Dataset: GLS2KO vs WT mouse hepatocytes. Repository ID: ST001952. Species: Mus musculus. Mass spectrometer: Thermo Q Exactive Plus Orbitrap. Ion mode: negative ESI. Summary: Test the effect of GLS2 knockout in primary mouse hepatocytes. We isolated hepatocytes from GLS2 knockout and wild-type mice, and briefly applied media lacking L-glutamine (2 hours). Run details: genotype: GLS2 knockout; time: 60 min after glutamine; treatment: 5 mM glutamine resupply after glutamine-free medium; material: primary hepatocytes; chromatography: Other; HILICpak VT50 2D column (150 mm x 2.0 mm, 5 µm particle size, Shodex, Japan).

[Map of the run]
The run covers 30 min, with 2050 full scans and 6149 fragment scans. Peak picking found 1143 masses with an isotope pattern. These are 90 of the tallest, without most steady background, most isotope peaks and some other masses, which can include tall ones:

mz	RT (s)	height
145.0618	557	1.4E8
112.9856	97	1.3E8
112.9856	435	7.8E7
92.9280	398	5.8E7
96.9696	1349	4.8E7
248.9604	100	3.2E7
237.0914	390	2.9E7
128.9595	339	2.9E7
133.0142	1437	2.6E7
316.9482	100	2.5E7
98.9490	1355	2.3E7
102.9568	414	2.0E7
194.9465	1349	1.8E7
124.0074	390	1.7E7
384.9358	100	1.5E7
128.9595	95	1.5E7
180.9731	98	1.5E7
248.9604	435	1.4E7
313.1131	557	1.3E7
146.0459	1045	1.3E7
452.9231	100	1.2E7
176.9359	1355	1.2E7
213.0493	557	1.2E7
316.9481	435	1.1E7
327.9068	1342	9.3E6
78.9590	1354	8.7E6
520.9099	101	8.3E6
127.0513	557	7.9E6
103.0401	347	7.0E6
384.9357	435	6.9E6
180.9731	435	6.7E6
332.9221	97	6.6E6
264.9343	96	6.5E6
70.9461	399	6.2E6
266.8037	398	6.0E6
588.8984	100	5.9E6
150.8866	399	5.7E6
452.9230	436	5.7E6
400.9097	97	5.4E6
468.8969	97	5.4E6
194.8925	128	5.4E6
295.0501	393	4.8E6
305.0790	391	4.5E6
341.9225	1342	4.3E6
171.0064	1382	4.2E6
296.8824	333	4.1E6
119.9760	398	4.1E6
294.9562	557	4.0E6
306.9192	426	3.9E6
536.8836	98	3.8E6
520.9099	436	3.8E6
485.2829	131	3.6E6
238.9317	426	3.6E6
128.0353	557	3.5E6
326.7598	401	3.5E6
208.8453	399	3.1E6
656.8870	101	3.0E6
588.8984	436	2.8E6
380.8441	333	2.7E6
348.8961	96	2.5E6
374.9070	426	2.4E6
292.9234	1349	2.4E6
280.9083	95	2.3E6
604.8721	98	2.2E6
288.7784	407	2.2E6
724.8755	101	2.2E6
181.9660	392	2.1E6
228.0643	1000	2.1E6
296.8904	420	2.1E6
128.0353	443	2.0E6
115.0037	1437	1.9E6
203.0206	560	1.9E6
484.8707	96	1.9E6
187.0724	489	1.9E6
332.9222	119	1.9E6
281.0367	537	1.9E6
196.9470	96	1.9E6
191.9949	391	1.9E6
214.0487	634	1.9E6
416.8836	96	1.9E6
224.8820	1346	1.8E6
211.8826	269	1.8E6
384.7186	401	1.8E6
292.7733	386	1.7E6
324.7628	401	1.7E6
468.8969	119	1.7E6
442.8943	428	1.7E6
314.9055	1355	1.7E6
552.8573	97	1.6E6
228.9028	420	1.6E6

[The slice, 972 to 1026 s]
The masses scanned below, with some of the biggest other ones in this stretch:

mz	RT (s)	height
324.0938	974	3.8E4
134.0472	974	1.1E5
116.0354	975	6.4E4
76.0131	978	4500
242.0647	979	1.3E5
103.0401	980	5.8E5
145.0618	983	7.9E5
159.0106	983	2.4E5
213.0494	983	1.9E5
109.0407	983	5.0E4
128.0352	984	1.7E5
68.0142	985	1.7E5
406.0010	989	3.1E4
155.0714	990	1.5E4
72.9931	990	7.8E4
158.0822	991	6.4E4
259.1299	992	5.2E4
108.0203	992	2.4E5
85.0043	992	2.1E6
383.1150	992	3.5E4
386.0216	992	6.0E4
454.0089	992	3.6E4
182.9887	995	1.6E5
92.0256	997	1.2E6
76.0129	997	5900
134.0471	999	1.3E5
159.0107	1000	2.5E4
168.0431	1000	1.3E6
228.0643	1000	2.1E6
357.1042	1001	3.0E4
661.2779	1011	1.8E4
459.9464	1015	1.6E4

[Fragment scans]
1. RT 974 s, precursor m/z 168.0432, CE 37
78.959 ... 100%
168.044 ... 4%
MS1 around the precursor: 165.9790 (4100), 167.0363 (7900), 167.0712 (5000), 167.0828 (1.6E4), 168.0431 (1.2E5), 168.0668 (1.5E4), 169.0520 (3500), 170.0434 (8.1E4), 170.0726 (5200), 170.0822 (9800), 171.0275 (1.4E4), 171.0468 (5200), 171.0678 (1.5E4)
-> Tentative composition C4H11NO4P-. Another ion of the same compound would help confirm this. (p = 0.85).
Assigned peaks: 168.044 = C4H11NO4P- precursor; 78.959 = O3P- loss of C4H11NO

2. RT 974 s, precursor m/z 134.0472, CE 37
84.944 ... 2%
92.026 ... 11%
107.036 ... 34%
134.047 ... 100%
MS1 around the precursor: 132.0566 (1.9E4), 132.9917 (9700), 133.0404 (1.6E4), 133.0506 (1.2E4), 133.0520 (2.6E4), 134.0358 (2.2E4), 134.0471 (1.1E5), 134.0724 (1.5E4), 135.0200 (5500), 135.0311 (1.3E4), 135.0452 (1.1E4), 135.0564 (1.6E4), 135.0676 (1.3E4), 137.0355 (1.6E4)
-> Ion formula C5H4N5-; adduct and structure open. (p = 1.00).
Assigned peaks: 134.047 = C5H4N5- precursor; 107.036 = C4H3N4- loss of HCN; 92.026 = C4H2N3- loss of CH2N2

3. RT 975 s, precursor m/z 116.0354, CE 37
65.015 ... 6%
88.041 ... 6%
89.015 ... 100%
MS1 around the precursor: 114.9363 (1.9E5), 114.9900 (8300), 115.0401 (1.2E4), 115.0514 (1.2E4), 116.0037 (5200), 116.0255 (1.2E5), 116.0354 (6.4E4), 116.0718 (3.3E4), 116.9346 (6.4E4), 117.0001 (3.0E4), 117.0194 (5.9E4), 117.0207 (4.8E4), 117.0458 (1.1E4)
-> Tentative composition C4H6NO3-. The spectrum may be mixed.

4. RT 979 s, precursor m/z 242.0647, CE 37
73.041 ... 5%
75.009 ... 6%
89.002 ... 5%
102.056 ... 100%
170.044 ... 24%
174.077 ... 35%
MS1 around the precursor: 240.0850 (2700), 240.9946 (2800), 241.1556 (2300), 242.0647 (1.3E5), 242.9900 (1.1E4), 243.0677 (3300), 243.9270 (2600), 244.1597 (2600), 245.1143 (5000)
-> C8H13NNaO6-; most likely C7H13NO4 as [M-H+HCOONa]-. No structure assigned. Another ion of the same compound would help confirm this. (p = 0.92).
Assigned peaks: 174.077 = C7H12NO4- loss of CHNaO2; 170.044 = C5H9NNaO4- loss of C3H4O2; 102.056 = C4H8NO2-; 89.002 = C4H2NaO-; 75.009 = C2H3O3-

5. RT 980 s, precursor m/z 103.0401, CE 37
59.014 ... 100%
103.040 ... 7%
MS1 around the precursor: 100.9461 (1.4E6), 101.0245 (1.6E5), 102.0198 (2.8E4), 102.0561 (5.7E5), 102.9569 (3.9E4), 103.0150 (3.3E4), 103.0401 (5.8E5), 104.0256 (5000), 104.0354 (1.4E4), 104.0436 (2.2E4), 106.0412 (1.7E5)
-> Ion formula C4H7O3-; adduct and structure open. (p = 1.00).
Assigned peaks: 103.040 = C4H7O3- precursor; 59.014 = C2H3O2- loss of C2H4O

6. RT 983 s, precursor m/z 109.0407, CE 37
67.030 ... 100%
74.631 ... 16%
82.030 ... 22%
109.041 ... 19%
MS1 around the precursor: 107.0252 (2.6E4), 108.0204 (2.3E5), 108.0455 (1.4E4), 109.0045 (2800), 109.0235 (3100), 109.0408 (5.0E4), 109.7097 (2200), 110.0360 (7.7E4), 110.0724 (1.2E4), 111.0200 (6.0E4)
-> C5H5N2O-; most likely C5H6N2O as [M-H]-. No structure assigned. (p = 0.98).
Chance of each structure for C5H6N2O [M-H]-: N-[(Z)-2-cyanoethenyl]acetamide, CC(=O)NC=CC#N, p=31%; N-(1-cyanoethenyl)acetamide, C=C(C#N)NC(C)=O, p=12%; 1-Acetylimidazole, CC(=O)n1ccnc1, p=4%; something else, p=53%
Assigned peaks: 109.041 = C5H5N2O- precursor; 82.030 = C4H4NO- loss of HCN; 67.030 = C3H3N2- loss of C2H2O

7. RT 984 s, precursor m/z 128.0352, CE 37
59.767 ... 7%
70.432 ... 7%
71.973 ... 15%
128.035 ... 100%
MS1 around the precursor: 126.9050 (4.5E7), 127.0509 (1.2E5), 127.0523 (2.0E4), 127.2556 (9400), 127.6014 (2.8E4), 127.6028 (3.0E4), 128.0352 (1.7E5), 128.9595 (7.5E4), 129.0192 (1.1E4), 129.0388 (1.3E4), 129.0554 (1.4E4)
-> Tentative composition C5H6NO3-. Another ion of the same compound would help confirm this.

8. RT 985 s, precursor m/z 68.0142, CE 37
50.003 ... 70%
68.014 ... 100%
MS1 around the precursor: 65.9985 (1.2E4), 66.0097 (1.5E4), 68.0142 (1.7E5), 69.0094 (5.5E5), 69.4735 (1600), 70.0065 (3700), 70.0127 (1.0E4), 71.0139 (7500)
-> C3H2NO-; most likely C3H3NO as [M-H]-. No structure assigned. (p = 0.92).
Assigned peaks: 68.014 = C3H2NO- precursor; 50.003 = C3N- loss of H2O

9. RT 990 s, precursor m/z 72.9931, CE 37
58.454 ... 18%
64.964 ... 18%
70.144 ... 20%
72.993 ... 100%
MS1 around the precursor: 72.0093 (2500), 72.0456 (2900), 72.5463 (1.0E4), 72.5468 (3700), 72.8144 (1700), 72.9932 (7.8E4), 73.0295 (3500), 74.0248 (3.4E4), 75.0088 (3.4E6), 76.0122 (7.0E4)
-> Ion formula C2HO3-; adduct and structure open. May be an in-source fragment.

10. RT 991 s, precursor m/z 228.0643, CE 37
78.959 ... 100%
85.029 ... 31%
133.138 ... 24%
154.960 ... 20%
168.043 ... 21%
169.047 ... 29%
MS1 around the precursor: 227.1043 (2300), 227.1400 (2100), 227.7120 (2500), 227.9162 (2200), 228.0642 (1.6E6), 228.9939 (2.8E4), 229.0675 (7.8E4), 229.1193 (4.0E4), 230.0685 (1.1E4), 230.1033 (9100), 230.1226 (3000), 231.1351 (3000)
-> Ion formula C6H15NO6P-; adduct and structure open. (p = 0.92).
Assigned peaks: 168.043 = C4H11NO4P- loss of C2H4O2; 85.029 = C4H5O2-; 78.959 = O3P-

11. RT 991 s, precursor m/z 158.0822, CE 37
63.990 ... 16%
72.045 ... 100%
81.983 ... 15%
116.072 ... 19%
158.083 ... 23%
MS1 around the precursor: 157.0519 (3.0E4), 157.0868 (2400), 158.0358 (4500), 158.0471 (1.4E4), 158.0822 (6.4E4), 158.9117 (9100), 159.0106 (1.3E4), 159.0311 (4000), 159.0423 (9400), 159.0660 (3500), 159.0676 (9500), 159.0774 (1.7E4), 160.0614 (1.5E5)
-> C7H12NO3-; most likely C7H13NO3 as [M-H]-. No structure assigned. (p = 0.97).
Assigned peaks: 158.083 = C7H12NO3- precursor; 116.072 = C5H10NO2- loss of C2H2O; 72.045 = C3H6NO- loss of C4H6O2

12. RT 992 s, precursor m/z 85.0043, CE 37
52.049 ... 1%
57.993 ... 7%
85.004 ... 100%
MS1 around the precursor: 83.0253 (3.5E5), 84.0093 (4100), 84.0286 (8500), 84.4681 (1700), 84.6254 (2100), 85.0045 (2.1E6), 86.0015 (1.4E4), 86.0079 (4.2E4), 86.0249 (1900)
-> C2HN2O2-; most likely C2H2N2O2 as [M-H]-. No structure assigned. (p = 0.94).
Assigned peaks: 85.004 = C2HN2O2- precursor; 57.993 = CNO2- loss of HCN

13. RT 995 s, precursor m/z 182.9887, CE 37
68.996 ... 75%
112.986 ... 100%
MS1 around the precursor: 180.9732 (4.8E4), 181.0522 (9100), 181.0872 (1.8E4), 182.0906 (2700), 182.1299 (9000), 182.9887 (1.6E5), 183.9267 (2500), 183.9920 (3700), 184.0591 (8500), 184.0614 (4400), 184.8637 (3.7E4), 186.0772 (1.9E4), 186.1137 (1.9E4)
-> Ion formula C3HF6O2-; adduct and structure open. (p = 0.97).
Assigned peaks: 112.986 = C2F3O2- loss of CHF3; 68.996 = CF3-

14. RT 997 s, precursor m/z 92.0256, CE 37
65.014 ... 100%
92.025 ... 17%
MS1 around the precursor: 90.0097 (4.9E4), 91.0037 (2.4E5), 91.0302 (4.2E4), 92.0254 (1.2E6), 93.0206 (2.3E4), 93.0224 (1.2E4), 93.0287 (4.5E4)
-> Ion formula C4H2N3-; adduct and structure open. May be an in-source fragment. (p = 1.00).
Assigned peaks: 92.025 = C4H2N3- precursor; 65.014 = C3HN2- loss of HCN

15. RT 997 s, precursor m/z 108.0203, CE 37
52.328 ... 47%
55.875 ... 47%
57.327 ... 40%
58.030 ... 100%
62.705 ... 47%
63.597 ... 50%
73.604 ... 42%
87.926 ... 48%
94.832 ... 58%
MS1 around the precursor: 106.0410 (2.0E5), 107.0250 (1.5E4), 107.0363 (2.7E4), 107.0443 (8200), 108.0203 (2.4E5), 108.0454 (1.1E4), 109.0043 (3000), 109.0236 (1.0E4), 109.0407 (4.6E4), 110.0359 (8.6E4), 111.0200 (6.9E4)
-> Ion formula C4H2N3O-; adduct and structure open. This scan alone may not settle the call. Much of the strong signal is not assigned to this ion.

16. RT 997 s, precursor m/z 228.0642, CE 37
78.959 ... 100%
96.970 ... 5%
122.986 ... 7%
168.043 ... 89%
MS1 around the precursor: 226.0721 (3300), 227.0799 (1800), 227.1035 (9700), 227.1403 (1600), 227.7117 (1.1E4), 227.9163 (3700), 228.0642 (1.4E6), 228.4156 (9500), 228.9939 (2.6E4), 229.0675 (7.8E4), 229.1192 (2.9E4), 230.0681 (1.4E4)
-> Ion formula C6H15NO6P-; adduct and structure open. (p = 1.00).
Assigned peaks: 168.043 = C4H11NO4P- loss of C2H4O2; 122.986 = C2H4O4P-; 96.970 = H2O4P-; 78.959 = O3P-

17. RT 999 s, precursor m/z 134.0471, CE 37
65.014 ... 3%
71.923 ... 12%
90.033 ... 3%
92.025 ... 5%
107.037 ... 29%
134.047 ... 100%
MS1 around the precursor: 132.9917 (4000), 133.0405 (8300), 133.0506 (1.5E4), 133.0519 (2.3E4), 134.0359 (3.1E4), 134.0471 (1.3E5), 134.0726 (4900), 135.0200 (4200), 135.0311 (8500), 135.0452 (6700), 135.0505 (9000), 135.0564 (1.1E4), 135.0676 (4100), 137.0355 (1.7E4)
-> Ion formula C5H4N5-; adduct and structure open. (p = 1.00).
Assigned peaks: 134.047 = C5H4N5- precursor; 107.037 = C4H3N4- loss of HCN; 92.025 = C4H2N3- loss of CH2N2; 65.014 = C3HN2- loss of C2H3N3

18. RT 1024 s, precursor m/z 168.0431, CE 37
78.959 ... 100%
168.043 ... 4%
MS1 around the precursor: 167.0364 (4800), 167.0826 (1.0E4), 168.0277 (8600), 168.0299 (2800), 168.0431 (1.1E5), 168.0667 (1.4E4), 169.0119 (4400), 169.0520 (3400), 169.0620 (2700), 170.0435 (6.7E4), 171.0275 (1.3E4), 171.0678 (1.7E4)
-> This mass peaks at the same time as that of scan 10, which has this ion among its fragments, so it may be a piece formed before the scan. Without that clue: Ion formula C4H11NO4P-; adduct and structure open. (p = 1.00).
Assigned peaks: 168.043 = C4H11NO4P- precursor; 78.959 = O3P- loss of C4H11NO

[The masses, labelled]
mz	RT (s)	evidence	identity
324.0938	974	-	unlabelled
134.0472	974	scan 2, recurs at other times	C5H4N5- (perhaps background, or a peak's tail)
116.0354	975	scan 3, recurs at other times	tentatively C4H6NO3- (the spectrum may be mixed) (perhaps background, or a peak's tail)
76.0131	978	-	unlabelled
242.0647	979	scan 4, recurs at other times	probably C7H13NO4 [M-H+HCOONa]- (perhaps background, or a peak's tail)
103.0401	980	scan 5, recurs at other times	C4H7O3- (perhaps background, or a peak's tail)
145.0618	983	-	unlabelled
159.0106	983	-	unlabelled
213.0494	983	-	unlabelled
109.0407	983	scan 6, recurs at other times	probably C5H6N2O [M-H]- (perhaps background, or a peak's tail)
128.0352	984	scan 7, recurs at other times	tentatively C5H6NO3- (perhaps background, or a peak's tail)
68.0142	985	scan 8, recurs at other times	probably C3H3NO [M-H]- (perhaps background, or a peak's tail)
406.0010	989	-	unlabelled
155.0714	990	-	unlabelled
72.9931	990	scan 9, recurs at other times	probably C2HO3- (perhaps background, or a peak's tail)
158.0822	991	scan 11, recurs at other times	probably C7H13NO3 [M-H]- (perhaps background, or a peak's tail)
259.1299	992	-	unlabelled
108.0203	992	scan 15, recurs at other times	probably C4H2N3O- (the spectrum may be mixed) (perhaps background, or a peak's tail)
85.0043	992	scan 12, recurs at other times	probably C2H2N2O2 [M-H]- (perhaps background, or a peak's tail)
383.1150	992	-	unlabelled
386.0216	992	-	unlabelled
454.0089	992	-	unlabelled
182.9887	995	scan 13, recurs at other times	C3HF6O2- (perhaps background, or a peak's tail)
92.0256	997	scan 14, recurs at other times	C4H2N3- (perhaps background, or a peak's tail)
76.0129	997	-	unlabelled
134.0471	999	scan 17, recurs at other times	C5H4N5- (perhaps background, or a peak's tail)
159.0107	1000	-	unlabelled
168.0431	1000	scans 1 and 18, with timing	C4H11NO4P-, probably an in-source fragment of the molecule that gives 228.0643 (C6H15NO6P-)
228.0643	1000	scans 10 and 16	C6H15NO6P-
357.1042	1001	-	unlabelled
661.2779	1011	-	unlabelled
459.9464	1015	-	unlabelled